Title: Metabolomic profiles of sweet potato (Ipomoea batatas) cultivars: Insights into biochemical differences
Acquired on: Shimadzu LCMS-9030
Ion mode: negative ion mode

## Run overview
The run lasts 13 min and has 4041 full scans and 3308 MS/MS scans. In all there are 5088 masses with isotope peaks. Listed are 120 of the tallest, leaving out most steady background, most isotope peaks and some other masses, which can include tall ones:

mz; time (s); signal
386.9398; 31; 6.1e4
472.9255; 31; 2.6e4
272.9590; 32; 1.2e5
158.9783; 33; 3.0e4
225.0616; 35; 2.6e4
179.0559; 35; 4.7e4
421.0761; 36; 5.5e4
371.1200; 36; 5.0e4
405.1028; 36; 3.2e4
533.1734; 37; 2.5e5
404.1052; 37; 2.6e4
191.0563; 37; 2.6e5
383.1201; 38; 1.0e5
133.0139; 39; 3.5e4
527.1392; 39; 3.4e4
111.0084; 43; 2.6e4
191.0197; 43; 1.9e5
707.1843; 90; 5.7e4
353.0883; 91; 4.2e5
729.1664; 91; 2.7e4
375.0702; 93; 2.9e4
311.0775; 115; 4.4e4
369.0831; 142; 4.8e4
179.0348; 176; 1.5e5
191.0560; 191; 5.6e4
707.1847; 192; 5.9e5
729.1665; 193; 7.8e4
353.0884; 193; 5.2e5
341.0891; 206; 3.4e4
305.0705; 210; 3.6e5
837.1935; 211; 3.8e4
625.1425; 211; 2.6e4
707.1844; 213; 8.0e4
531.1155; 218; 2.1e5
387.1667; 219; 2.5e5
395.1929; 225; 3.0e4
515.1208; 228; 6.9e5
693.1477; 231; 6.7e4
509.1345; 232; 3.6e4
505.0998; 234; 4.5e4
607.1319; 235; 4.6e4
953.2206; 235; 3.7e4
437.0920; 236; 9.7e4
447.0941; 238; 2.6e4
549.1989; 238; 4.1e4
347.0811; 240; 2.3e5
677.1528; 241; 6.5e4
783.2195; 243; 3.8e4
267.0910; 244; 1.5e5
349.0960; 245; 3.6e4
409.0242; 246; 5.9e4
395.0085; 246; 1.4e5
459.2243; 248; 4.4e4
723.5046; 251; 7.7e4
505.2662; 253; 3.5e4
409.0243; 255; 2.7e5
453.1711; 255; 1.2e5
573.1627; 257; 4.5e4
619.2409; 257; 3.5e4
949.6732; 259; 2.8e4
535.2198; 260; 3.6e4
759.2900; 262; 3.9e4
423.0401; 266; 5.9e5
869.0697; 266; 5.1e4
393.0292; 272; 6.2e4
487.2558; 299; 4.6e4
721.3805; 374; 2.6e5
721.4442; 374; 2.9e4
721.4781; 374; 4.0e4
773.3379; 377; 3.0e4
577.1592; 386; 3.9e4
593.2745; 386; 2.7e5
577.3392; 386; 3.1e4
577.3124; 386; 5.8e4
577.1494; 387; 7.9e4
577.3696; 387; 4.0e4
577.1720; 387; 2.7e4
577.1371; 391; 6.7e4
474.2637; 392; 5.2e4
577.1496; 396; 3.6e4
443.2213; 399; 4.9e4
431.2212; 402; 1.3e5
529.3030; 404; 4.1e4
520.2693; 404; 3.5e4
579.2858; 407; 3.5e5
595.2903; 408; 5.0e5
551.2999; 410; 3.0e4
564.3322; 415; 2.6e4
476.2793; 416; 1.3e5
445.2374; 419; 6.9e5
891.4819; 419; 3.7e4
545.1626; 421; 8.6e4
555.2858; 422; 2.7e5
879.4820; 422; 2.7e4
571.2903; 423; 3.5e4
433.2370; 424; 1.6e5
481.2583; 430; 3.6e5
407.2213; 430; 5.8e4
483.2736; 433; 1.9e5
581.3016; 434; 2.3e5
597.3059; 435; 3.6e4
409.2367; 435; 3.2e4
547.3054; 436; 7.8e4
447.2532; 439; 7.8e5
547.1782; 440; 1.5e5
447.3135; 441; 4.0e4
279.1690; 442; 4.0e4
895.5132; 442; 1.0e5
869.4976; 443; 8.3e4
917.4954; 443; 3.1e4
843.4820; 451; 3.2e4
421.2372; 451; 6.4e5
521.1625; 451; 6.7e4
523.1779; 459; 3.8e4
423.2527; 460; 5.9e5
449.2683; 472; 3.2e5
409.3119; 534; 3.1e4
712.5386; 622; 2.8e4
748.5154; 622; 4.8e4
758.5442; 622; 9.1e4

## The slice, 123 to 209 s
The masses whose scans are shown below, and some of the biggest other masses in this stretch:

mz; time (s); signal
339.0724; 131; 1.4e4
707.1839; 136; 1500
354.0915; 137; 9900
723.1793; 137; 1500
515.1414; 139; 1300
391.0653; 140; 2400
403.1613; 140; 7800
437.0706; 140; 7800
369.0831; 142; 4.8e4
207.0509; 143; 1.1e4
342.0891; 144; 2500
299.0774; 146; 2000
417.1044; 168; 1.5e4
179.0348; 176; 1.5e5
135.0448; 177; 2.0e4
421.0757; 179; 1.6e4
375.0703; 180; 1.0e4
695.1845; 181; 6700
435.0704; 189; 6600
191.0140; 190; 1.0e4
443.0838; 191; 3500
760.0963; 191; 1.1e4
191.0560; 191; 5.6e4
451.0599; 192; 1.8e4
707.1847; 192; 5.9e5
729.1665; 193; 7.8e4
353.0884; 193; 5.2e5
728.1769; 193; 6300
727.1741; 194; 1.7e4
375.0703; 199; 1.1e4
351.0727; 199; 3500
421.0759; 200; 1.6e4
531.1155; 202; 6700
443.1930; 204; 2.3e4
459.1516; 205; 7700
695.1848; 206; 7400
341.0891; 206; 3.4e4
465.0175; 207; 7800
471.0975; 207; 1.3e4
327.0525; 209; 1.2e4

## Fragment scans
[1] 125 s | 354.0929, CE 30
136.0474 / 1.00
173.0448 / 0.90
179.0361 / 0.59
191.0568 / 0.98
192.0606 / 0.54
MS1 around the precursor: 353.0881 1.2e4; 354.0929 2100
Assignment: The ion is C16H17O9-. What was isolated is the M+1 isotope of that ion.

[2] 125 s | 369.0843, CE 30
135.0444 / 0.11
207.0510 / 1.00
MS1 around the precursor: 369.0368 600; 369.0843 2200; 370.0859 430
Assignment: Peaks explained: 207.0510 C7H11O7-, 135.0444 C8H7O2-. Ion C16H17O10-, likely [M-H]- of C16H18O10; structure open.
Ranked candidates for C16H18O10 [M-H]-: O=C(C=Cc1ccc(O)c(O)c1)OC1CC(O)(C(=O)O)C(O)C(O)C1O, p=11% | O=C(C=Cc1ccc(O)c(O)c1)OC1C(O)C(O)CC(O)(C(=O)O)C1O (in silico), p=5% | something else, p=84%

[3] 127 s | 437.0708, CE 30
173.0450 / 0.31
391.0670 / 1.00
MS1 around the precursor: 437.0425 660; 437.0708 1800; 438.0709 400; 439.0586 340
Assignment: Elutes with scan 2, and the two masses fit one molecule, C16H18O10, as [M-H]- there and [M-H+HCOONa]- here. That would make the ion C17H18NaO12-.

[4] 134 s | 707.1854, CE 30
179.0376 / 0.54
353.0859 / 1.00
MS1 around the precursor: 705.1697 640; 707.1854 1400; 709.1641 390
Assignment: The ion is C32H35O18-. This scan alone may not settle the call.

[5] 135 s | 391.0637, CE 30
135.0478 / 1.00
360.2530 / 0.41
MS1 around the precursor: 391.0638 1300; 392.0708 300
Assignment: Ion formula probably C16H16NaO10-. This ion alone may not settle the call. Much of the strong signal is not assigned to this ion.

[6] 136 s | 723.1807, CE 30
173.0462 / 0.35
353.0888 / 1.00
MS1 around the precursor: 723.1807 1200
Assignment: Ion C32H35O19-, likely [M+HCOO]- of C31H34O17; structure open.

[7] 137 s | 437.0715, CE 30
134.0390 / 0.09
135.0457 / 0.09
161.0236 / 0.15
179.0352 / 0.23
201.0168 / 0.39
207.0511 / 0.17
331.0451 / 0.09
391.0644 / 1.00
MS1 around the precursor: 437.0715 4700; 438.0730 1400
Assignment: This mass peaks at the same time as that of scan 2, and the two masses fit one molecule, C16H18O10, as [M-H]- there and [M-H+HCOONa]- here. That would make the ion C17H18NaO12-.

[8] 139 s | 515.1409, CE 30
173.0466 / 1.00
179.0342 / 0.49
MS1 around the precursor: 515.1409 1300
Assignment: The ion is C22H27O14-. This scan alone may not settle the call.

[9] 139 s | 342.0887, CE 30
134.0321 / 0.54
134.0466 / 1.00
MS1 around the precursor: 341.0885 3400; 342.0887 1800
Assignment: Likely 5'-methylthioadenosine, CSCC1OC(n2cnc3c(N)ncnc32)C(O)C1O or a close isomer (C11H15N5O3S, [M+HCOO]-). This scan alone may not settle the call.

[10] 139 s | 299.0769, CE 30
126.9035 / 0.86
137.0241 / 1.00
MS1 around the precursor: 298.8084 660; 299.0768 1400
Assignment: Losses from the precursor: C6H10O5 to 137.0241. Ion C13H15O8-, likely [M-H]- of C13H16O8; structure open. This scan alone may not settle the call.
Ranked candidates for C13H16O8 [M-H]-: glucosyl salicylate, O=C(OC1OC(CO)C(O)C(O)C1O)c1ccccc1O, p=10% | O=C(O)c1cccc(OC2OC(CO)C(O)C(O)C2O)c1, p=3% | 1-(4-Hydroxybenzoyl)glucose, O=C(OC1OC(CO)C(O)C(O)C1O)c1ccc(O)cc1, p=3% | something else, p=84%

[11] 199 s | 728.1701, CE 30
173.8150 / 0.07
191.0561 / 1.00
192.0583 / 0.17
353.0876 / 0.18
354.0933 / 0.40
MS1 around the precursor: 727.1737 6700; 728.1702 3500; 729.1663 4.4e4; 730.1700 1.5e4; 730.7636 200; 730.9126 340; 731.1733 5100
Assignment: No formula scored well. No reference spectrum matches.

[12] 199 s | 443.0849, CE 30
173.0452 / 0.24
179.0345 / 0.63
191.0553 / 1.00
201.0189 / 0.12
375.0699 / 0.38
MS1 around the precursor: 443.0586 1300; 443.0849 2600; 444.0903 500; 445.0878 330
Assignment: Tentative formulas, best first: C19H15N4O9-, score 0.50. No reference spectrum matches.

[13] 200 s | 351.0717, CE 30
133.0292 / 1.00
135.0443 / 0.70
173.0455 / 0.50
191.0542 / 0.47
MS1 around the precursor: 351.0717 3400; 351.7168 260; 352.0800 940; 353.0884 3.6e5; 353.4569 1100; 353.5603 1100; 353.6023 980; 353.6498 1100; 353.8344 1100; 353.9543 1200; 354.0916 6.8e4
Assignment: Peaks explained: 173.0455 C7H9O5-, 135.0443 C8H7O2-, 133.0292 C8H5O2-. The ion is C16H15O9-. Class: Organooxygen compounds.

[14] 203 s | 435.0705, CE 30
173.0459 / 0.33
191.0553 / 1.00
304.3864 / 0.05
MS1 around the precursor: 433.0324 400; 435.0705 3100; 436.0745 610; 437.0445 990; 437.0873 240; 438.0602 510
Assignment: Ion formula probably C17H20ClO11-. This ion alone may not settle the call.

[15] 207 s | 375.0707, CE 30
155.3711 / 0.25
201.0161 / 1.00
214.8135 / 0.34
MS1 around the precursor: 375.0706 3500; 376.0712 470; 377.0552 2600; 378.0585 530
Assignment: The ion is C16H16NaO9-. Class: Cinnamic acids and derivatives. This ion alone may not settle the call.

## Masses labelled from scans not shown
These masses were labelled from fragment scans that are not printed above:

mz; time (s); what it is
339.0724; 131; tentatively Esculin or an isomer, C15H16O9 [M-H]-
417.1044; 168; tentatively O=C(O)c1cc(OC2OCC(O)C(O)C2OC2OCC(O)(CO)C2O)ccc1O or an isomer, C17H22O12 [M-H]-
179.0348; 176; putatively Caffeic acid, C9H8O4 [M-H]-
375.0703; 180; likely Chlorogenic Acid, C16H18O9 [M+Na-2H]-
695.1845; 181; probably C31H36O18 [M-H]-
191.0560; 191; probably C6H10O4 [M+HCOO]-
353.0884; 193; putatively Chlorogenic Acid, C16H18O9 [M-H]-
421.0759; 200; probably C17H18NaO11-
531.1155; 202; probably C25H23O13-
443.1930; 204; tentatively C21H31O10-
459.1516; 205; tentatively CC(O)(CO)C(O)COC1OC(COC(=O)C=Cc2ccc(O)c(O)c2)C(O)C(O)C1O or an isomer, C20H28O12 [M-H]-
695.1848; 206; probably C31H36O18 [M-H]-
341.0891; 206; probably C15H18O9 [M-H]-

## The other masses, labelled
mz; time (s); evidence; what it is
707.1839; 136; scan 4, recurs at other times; probably C32H35O18- (perhaps background, or a peak's tail)
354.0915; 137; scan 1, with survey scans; probably an isotope peak of 353.0881
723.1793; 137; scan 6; probably C31H34O17 [M+HCOO]-
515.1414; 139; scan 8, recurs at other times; probably C22H27O14- (perhaps background, or a peak's tail)
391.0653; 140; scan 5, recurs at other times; tentatively C16H16NaO10- (the spectrum may be mixed) (perhaps background, or a peak's tail)
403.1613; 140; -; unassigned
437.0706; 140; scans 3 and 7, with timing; probably [M-H+HCOONa]- of the molecule that gives 369.0831 (C16H18O10)
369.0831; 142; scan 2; probably C16H18O10 [M-H]-
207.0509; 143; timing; probably an in-source fragment of the molecule that gives 369.0831 (C16H18O10)
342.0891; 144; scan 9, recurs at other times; likely 5'-methylthioadenosine or an isomer, C11H15N5O3S [M+HCOO]- (perhaps background, or a peak's tail)
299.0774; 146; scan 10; probably C13H16O8 [M-H]-
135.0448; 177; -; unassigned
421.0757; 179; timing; probably [M-H+HCOONa]- of the molecule that gives 375.0703 (likely Chlorogenic Acid)
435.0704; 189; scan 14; tentatively C17H20ClO11-
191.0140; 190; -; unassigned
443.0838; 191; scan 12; unassigned
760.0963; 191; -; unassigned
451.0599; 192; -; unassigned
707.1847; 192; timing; probably [2M-H]- of the molecule that gives 353.0884 (putatively Chlorogenic Acid)
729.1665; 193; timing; probably [2M+Na-2H]- of the molecule that gives 353.0884 (putatively Chlorogenic Acid)
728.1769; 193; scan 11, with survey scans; probably an isotope peak of 727.1741
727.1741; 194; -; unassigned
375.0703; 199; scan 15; probably C16H16NaO9-
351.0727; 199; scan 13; C16H15O9-
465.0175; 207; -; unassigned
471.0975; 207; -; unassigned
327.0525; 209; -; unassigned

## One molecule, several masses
- At 142 s, 3 masses probably come from one molecule, C16H18O10: 369.0831 [M-H]-, 437.0706 [M-H+HCOONa]- and 207.0509 fragment.
- At 180 s, 2 masses probably come from one molecule, likely Chlorogenic Acid (C16H18O9): 375.0703 [M+Na-2H]- and 421.0757 [M-H+HCOONa]-.
- At 193 s, 3 masses probably come from one molecule, putatively Chlorogenic Acid (C16H18O9): 353.0884 [M-H]-, 707.1847 [2M-H]- and 729.1665 [2M+Na-2H]-.